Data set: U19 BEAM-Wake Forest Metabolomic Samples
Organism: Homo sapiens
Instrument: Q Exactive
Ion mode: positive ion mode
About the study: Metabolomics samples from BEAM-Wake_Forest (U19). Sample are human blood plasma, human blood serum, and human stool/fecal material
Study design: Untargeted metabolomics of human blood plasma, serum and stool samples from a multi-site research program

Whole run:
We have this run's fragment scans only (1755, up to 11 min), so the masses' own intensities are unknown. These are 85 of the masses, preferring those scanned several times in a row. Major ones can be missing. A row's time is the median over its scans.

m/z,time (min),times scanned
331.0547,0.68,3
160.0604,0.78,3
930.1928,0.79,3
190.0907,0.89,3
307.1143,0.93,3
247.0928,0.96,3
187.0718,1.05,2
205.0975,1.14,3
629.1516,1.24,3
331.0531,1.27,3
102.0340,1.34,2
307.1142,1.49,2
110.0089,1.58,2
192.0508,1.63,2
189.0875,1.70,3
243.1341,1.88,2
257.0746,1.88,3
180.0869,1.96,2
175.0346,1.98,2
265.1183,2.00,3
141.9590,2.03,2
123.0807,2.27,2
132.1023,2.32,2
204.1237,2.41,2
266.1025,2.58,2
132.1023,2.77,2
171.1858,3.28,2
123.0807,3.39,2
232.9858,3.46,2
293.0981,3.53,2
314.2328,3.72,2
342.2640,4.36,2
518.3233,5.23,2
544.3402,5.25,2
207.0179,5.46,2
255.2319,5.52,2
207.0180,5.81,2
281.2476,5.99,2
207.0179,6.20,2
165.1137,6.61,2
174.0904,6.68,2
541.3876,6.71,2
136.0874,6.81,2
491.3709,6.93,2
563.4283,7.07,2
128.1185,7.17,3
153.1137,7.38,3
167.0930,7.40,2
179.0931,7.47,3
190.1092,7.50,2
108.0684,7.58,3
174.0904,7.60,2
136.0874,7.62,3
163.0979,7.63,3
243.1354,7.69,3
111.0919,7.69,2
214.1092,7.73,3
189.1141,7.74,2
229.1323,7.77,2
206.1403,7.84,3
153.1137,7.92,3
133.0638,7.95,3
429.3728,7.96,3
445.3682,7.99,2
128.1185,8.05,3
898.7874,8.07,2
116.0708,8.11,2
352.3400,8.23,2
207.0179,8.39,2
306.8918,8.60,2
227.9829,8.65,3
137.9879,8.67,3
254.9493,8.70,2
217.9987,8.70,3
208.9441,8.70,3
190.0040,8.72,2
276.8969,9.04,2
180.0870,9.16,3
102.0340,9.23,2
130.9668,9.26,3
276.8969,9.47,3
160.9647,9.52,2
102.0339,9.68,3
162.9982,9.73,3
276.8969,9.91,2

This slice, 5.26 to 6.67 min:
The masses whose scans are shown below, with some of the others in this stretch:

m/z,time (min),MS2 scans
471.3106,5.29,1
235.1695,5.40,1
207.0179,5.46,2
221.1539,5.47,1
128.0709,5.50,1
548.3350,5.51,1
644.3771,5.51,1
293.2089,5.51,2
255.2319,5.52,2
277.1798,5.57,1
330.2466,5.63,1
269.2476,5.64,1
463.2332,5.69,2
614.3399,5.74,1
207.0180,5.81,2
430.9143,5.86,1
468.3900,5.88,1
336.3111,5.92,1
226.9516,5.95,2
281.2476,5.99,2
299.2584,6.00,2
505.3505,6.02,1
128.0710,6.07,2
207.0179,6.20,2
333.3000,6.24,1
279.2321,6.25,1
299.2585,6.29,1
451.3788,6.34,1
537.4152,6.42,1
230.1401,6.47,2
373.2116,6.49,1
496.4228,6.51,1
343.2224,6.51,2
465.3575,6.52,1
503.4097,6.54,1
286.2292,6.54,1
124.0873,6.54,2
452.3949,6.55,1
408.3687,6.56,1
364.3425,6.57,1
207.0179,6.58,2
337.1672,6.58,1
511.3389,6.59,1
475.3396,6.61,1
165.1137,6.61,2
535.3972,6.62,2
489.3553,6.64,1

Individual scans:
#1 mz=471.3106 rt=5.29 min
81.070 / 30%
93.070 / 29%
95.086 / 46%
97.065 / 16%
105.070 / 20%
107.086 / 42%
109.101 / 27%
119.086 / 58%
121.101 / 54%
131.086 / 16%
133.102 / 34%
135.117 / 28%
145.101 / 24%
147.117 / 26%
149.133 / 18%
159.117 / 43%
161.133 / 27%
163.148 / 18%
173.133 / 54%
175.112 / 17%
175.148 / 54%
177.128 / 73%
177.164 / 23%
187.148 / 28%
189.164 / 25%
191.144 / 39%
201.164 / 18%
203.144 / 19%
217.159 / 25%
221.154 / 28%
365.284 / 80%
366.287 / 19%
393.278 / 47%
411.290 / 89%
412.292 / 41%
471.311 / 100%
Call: Composition C29H43O5+; not identified further.
Annotated peaks:
471.311 C29H43O5+ (precursor)
411.290 C27H39O3+ (C2H4O2 lost)
365.284 C26H37O+
221.154 C14H21O2+
217.159 C15H21O+
203.144 C14H19O+
201.164 C15H21+
191.144 C13H19O+
189.164 C14H21+
187.148 C14H19+
177.164 C13H21+
177.128 C12H17O+
175.148 C13H19+
175.112 C12H15O+
173.133 C13H17+
163.148 C12H19+
161.133 C12H17+
159.117 C12H15+
149.133 C11H17+
147.117 C11H15+
145.101 C11H13+
135.117 C10H15+
133.102 C10H13+
131.086 C10H11+
121.101 C9H13+
119.086 C9H11+
109.101 C8H13+
107.086 C8H11+
105.070 C8H9+
97.065 C6H9O+
95.086 C7H11+
93.070 C7H9+
81.070 C6H9+

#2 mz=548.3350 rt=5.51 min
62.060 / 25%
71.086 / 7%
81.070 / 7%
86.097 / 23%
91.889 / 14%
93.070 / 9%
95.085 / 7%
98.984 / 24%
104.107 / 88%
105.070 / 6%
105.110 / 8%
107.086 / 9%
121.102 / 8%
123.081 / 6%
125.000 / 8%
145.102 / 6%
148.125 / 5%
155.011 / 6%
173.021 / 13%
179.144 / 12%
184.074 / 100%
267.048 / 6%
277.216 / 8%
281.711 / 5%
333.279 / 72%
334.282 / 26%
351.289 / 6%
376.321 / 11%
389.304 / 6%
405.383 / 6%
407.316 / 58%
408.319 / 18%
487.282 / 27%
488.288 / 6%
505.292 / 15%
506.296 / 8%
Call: Composition C27H51NO8P+; not identified further.
Annotated peaks:
505.292 C25H46O8P+ (C2H5N lost)
487.282 C25H44O7P+ (C2H7NO lost)
407.316 C25H43O4+
376.321 C24H42NO2+
351.289 C22H39O3+
333.279 C22H37O2+
184.074 C5H15NO4P+
179.144 C12H19O+
173.021 C3H10O6P+
155.011 C3H8O5P+
145.102 C11H13+
125.000 C2H6O4P+
123.081 C8H11O+
121.102 C9H13+
107.086 C8H11+
105.070 C8H9+
104.107 C5H14NO+
98.984 H4O4P+
95.085 C7H11+
93.070 C7H9+
86.097 C5H12N+
81.070 C6H9+
71.086 C5H11+
62.060 C2H8NO+

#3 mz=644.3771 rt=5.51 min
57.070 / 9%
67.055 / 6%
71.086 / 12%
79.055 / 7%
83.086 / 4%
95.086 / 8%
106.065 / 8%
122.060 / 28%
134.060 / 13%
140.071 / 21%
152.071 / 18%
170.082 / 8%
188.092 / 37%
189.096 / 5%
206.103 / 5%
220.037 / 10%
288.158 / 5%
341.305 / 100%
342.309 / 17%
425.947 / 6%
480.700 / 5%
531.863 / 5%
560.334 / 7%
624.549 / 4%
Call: C29H59NO12P+; most likely C29H58NO12P as [M+H]+. No structure assigned. Class: Glycerophospholipids.
Annotated peaks:
341.305 C21H41O3+
288.158 C10H27NO6P+
220.037 C7H11NO5P+
206.103 C8H16NO5+
188.092 C8H14NO4+
170.082 C8H12NO3+
152.071 C8H10NO2+
140.071 C7H10NO2+
134.060 C8H8NO+
122.060 C7H8NO+
106.065 C7H8N+
95.086 C7H11+
83.086 C6H11+
79.055 C6H7+
71.086 C5H11+
67.055 C5H7+
57.070 C4H9+
Candidates for C29H58NO12P [M+H]+, with the chance of each:
CCCCCCCCCCCCCCCCCC(=O)OCC(O)COP(=O)(O)OCCNCC1(O)OCC(O)C(O)C1O: 0.19
CCCCCCCCCCCCCCCCCC(=O)OC(CO)COP(=O)(O)OCCNCC1(O)OCC(O)C(O)C1O: 0.15
other: 0.66

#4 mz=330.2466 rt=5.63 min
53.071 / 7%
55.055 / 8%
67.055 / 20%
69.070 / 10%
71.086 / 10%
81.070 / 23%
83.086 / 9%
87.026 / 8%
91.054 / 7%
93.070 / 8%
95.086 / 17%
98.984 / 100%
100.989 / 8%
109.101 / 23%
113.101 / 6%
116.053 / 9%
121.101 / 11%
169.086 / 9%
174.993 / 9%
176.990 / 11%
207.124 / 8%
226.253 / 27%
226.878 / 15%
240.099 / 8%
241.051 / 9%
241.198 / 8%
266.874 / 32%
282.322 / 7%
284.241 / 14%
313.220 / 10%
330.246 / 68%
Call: Precursor loses CH2O2 to 284.241. By mass alone: 121.101 C9H13+, 109.101 C8H13+, 95.086 C7H11+, 93.070 C7H9+, 91.054 C7H7+, 83.086 C6H11+, 81.070 C6H9+, 71.086 C5H11+, 69.070 C5H9+, 67.055 C5H7+, 55.055 C4H7+. Formula: undetermined. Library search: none.

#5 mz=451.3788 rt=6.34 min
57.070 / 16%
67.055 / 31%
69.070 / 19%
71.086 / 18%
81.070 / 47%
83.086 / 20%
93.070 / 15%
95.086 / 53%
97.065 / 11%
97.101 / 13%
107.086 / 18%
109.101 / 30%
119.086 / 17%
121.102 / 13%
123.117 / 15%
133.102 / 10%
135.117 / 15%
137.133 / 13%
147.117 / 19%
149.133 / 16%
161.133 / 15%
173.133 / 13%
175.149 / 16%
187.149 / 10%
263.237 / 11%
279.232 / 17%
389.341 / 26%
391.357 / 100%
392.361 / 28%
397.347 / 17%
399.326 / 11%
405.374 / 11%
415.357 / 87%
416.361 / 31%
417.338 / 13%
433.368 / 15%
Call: Ion formula probably C28H51O4+.
Annotated peaks:
433.368 C28H49O3+ (H2O lost)
417.338 C27H45O3+
415.357 C28H47O2+ (2 H2O lost)
405.374 C27H49O2+ (CH2O2 lost)
399.326 C27H43O2+
397.347 C28H45O+ (3 H2O lost)
391.357 C26H47O2+ (C2H4O2 lost)
389.341 C26H45O2+ (C2H6O2 lost)
279.232 C18H31O2+
263.237 C18H31O+
187.149 C14H19+
175.149 C13H19+
173.133 C13H17+
161.133 C12H17+
149.133 C11H17+
147.117 C11H15+
137.133 C10H17+
135.117 C10H15+
133.102 C10H13+
123.117 C9H15+
121.102 C9H13+
119.086 C9H11+
109.101 C8H13+
107.086 C8H11+
97.101 C7H13+
97.065 C6H9O+
95.086 C7H11+
93.070 C7H9+
83.086 C6H11+
81.070 C6H9+
71.086 C5H11+
69.070 C5H9+
67.055 C5H7+
57.070 C4H9+

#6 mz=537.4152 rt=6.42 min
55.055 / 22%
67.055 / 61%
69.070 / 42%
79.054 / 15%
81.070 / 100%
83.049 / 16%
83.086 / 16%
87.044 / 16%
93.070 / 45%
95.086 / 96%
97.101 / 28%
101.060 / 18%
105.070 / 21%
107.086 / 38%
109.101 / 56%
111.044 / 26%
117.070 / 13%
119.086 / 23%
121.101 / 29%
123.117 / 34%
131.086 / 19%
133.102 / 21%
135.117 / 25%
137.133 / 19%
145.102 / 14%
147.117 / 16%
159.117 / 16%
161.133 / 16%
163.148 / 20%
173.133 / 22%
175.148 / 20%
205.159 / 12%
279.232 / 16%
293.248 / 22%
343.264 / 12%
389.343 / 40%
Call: Best formula C32H56O6 as [M+H]+; not identified further.
Annotated peaks:
389.343 C26H45O2+
293.248 C19H33O2+
279.232 C18H31O2+
205.159 C14H21O+
175.148 C13H19+
173.133 C13H17+
163.148 C12H19+
161.133 C12H17+
159.117 C12H15+
147.117 C11H15+
145.102 C11H13+
137.133 C10H17+
135.117 C10H15+
133.102 C10H13+
131.086 C10H11+
123.117 C9H15+
121.101 C9H13+
119.086 C9H11+
117.070 C9H9+
111.044 C6H7O2+
109.101 C8H13+
107.086 C8H11+
105.070 C8H9+
101.060 C5H9O2+
97.101 C7H13+
95.086 C7H11+
93.070 C7H9+
87.044 C4H7O2+
83.086 C6H11+
83.049 C5H7O+
81.070 C6H9+
79.054 C6H7+
69.070 C5H9+
67.055 C5H7+
55.055 C4H7+

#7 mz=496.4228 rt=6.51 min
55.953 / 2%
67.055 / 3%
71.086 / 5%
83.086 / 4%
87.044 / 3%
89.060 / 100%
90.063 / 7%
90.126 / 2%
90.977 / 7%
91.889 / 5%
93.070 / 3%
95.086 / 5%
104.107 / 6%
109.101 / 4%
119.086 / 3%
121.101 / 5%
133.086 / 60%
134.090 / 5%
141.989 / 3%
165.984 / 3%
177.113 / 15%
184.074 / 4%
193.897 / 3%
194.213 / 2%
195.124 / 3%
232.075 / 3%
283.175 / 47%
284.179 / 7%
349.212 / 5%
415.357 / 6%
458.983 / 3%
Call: C26H58NO7+; most likely C26H54O7 as [M+NH4]+. No structure assigned.
Annotated peaks:
283.175 C12H27O7+
121.101 C9H13+
109.101 C8H13+
95.086 C7H11+
71.086 C5H11+

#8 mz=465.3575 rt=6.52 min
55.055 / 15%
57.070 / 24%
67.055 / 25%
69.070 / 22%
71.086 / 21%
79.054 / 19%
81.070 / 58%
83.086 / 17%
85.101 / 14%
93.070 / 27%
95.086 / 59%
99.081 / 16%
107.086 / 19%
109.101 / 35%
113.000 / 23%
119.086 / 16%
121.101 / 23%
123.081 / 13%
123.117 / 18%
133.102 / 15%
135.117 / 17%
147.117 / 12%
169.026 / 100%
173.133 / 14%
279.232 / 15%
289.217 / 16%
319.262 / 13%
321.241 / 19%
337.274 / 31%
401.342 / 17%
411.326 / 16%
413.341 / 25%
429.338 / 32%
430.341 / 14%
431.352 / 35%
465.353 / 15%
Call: Ion formula probably C28H49O5+.
Annotated peaks:
465.353 C28H49O5+ (precursor)
429.338 C28H45O3+ (2 H2O lost)
411.326 C28H43O2+ (3 H2O lost)
401.342 C27H45O2+ (CH2O2 + H2O lost)
337.274 C21H37O3+
289.217 C19H29O2+
279.232 C18H31O2+
173.133 C13H17+
147.117 C11H15+
135.117 C10H15+
133.102 C10H13+
123.117 C9H15+
123.081 C8H11O+
121.101 C9H13+
119.086 C9H11+
109.101 C8H13+
107.086 C8H11+
99.081 C6H11O+
95.086 C7H11+
93.070 C7H9+
85.101 C6H13+
83.086 C6H11+
81.070 C6H9+
79.054 C6H7+
71.086 C5H11+
69.070 C5H9+
67.055 C5H7+
57.070 C4H9+
55.055 C4H7+

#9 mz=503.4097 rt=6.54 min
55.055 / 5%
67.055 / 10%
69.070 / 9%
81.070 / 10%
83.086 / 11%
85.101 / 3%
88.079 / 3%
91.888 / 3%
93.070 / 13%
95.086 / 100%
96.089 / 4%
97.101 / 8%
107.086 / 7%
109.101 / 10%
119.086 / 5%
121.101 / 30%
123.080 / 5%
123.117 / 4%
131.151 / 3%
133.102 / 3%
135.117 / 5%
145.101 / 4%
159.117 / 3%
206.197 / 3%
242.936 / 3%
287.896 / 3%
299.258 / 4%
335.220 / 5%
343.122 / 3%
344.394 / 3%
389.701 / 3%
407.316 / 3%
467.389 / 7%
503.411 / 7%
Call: Ion formula probably C32H55O4+. The call may need more than this one scan.
Annotated peaks:
503.411 C32H55O4+ (precursor)
467.389 C32H51O2+ (2 H2O lost)
135.117 C10H15+
123.080 C8H11O+
121.101 C9H13+
119.086 C9H11+
109.101 C8H13+
107.086 C8H11+
97.101 C7H13+
95.086 C7H11+
93.070 C7H9+
83.086 C6H11+
81.070 C6H9+
69.070 C5H9+
67.055 C5H7+
55.055 C4H7+

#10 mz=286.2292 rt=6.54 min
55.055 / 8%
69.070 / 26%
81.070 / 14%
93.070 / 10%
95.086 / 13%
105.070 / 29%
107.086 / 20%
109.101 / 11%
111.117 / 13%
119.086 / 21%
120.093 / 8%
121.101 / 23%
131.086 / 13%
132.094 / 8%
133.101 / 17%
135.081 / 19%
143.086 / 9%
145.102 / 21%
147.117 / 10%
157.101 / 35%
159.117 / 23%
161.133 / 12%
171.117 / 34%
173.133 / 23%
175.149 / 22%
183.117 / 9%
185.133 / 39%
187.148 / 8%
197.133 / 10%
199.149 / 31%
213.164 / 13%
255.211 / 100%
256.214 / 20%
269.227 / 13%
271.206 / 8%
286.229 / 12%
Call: By mass alone: 173.133 C13H17+, 171.117 C13H15+, 161.133 C12H17+, 159.117 C12H15+, 157.101 C12H13+, 147.117 C11H15+, 145.102 C11H13+, 143.086 C11H11+, 133.101 C10H13+, 131.086 C10H11+, 121.101 C9H13+, 119.086 C9H11+, 111.117 C8H15+, 109.101 C8H13+, 107.086 C8H11+, 105.070 C8H9+, 95.086 C7H11+, 93.070 C7H9+, 81.070 C6H9+, 69.070 C5H9+, 55.055 C4H7+. Formula: undetermined. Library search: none.

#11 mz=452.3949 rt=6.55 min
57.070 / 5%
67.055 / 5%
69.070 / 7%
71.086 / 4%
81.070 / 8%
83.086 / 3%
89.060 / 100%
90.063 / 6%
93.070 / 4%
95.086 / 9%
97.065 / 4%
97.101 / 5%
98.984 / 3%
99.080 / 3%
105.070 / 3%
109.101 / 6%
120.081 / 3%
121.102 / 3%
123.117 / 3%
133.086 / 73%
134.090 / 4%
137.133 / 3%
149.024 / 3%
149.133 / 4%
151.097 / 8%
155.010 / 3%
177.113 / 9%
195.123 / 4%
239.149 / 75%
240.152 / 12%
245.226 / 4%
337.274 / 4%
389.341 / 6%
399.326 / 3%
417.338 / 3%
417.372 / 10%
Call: [M+NH4]+ of C24H50O6; probably CCCCCCCCCCCCCCOCCOCCOCCOCCOCCO or a near isomer. Class: Organooxygen compounds.
Annotated peaks:
239.149 C10H23O6+
195.123 C8H19O5+
151.097 C6H15O4+
109.101 C8H13+
97.101 C7H13+
97.065 C6H9O+
95.086 C7H11+
93.070 C7H9+
81.070 C6H9+
71.086 C5H11+
69.070 C5H9+
67.055 C5H7+
57.070 C4H9+

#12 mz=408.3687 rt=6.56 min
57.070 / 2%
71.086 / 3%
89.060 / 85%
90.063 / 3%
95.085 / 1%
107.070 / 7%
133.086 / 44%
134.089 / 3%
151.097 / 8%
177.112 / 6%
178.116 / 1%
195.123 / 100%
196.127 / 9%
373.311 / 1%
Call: Tentatively 2-[2-[2-(2-tetradecoxyethoxy)ethoxy]ethoxy]ethanol, CCCCCCCCCCCCCCOCCOCCOCCOCCO or a related isomer (C22H46O5, [M+NH4]+). Class: Organooxygen compounds.
Annotated peaks:
195.123 C8H19O5+
151.097 C6H15O4+
107.070 C4H11O3+

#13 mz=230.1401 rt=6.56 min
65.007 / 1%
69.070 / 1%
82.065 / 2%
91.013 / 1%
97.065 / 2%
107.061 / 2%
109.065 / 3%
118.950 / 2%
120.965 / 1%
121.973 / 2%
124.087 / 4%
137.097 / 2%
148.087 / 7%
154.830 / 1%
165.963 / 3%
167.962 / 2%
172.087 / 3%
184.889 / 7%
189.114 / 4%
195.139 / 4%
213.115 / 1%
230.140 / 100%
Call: Ion formula probably C12H16N5+. A better scan would help confirm this.

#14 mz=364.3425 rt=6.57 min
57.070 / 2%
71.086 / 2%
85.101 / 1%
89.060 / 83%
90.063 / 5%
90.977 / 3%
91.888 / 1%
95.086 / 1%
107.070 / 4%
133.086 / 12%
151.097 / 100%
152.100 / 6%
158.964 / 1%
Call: Tentatively 2-[2-(2-tetradecoxyethoxy)ethoxy]ethanol, CCCCCCCCCCCCCCOCCOCCOCCO or a related isomer (C20H42O4, [M+NH4]+). Class: Organooxygen compounds.
Annotated peaks:
151.097 C6H15O4+

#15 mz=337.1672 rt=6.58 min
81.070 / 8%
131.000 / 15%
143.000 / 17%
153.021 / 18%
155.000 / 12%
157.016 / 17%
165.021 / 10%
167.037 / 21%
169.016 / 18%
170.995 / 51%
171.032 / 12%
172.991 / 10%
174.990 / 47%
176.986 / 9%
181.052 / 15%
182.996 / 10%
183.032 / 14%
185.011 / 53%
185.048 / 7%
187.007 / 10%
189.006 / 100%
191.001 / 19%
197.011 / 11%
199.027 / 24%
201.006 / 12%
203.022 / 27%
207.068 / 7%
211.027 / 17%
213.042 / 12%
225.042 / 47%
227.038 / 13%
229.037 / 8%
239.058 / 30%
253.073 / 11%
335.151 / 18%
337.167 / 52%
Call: Reads as metal adduct ion.

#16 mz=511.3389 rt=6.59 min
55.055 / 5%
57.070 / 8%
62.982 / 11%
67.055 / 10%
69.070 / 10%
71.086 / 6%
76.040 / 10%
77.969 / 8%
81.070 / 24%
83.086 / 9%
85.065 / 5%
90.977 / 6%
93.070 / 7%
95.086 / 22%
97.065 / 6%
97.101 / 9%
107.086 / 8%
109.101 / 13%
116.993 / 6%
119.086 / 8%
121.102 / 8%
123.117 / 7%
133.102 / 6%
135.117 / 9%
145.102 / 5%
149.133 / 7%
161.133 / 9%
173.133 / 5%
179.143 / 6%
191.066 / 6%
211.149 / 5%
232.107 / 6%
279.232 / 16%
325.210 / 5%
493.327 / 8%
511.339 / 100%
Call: Ion formula probably C30H48NaO5+. This ion alone may not settle the call.
Annotated peaks:
511.339 C30H48NaO5+ (precursor)
279.232 C18H31O2+
232.107 C12H17NaO3+•
211.149 C16H19+
179.143 C12H19O+
173.133 C13H17+
161.133 C12H17+
149.133 C11H17+
145.102 C11H13+
135.117 C10H15+
133.102 C10H13+
123.117 C9H15+
121.102 C9H13+
119.086 C9H11+
109.101 C8H13+
107.086 C8H11+
97.101 C7H13+
97.065 C6H9O+
95.086 C7H11+
93.070 C7H9+
85.065 C5H9O+
83.086 C6H11+
81.070 C6H9+
71.086 C5H11+
69.070 C5H9+
67.055 C5H7+
57.070 C4H9+
55.055 C4H7+

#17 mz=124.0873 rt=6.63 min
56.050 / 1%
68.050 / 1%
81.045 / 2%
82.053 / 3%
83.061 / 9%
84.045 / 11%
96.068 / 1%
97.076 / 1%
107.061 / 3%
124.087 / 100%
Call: Composition C6H10N3+; not identified further.
Annotated peaks:
124.087 C6H10N3+ (precursor)
107.061 C6H7N2+ (NH3 lost)
97.076 C5H9N2+ (HCN lost)
83.061 C4H7N2+ (C2H3N lost)
81.045 C4H5N2+ (C2H5N lost)
68.050 C4H6N+ (C2H4N2 lost)
56.050 C3H6N+ (C3H4N2 lost)

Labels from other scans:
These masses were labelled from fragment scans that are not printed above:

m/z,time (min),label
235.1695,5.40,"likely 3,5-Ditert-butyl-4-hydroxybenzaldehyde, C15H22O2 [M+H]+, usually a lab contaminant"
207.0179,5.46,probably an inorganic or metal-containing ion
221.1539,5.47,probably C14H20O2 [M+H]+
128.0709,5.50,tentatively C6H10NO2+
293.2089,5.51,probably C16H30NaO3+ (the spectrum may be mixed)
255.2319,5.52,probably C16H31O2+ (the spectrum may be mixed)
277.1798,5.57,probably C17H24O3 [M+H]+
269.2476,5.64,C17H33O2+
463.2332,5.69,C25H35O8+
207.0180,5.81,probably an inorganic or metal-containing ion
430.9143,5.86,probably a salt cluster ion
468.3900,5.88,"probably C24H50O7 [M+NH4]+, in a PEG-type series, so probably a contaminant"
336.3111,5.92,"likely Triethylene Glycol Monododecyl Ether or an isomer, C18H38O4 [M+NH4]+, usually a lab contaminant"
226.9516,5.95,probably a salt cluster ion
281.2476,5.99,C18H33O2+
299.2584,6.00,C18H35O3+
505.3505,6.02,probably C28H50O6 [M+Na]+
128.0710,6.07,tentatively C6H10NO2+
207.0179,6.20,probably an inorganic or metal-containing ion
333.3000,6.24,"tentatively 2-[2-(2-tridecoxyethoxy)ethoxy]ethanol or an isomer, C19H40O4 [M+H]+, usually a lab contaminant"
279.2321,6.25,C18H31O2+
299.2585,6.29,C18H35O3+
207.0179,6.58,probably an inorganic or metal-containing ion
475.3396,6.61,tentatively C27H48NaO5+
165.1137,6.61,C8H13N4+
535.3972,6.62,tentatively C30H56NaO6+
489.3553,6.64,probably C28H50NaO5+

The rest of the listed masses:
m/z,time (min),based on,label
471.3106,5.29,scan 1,C29H43O5+
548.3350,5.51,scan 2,C27H51NO8P+
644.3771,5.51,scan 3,probably C29H58NO12P [M+H]+
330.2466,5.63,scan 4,unlabelled
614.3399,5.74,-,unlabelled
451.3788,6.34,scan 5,tentatively C28H51O4+
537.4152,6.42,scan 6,probably C32H56O6 [M+H]+
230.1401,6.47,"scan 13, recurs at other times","tentatively C12H16N5+ (perhaps background, or a peak's tail)"
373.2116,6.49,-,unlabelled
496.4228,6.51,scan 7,probably C26H54O7 [M+NH4]+
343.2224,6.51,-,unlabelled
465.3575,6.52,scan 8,tentatively C28H49O5+
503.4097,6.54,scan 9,tentatively C32H55O4+
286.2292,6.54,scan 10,unlabelled
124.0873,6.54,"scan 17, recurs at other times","C6H10N3+ (perhaps background, or a peak's tail)"
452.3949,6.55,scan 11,"likely CCCCCCCCCCCCCCOCCOCCOCCOCCOCCO or an isomer, C24H50O6 [M+NH4]+, usually a lab contaminant"
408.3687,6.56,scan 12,"tentatively 2-[2-[2-(2-tetradecoxyethoxy)ethoxy]ethoxy]ethanol or an isomer, C22H46O5 [M+NH4]+, usually a lab contaminant"
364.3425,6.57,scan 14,"tentatively 2-[2-(2-tetradecoxyethoxy)ethoxy]ethanol or an isomer, C20H42O4 [M+NH4]+, usually a lab contaminant"
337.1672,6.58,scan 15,probably a metal adduct ion
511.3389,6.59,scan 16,tentatively C30H48NaO5+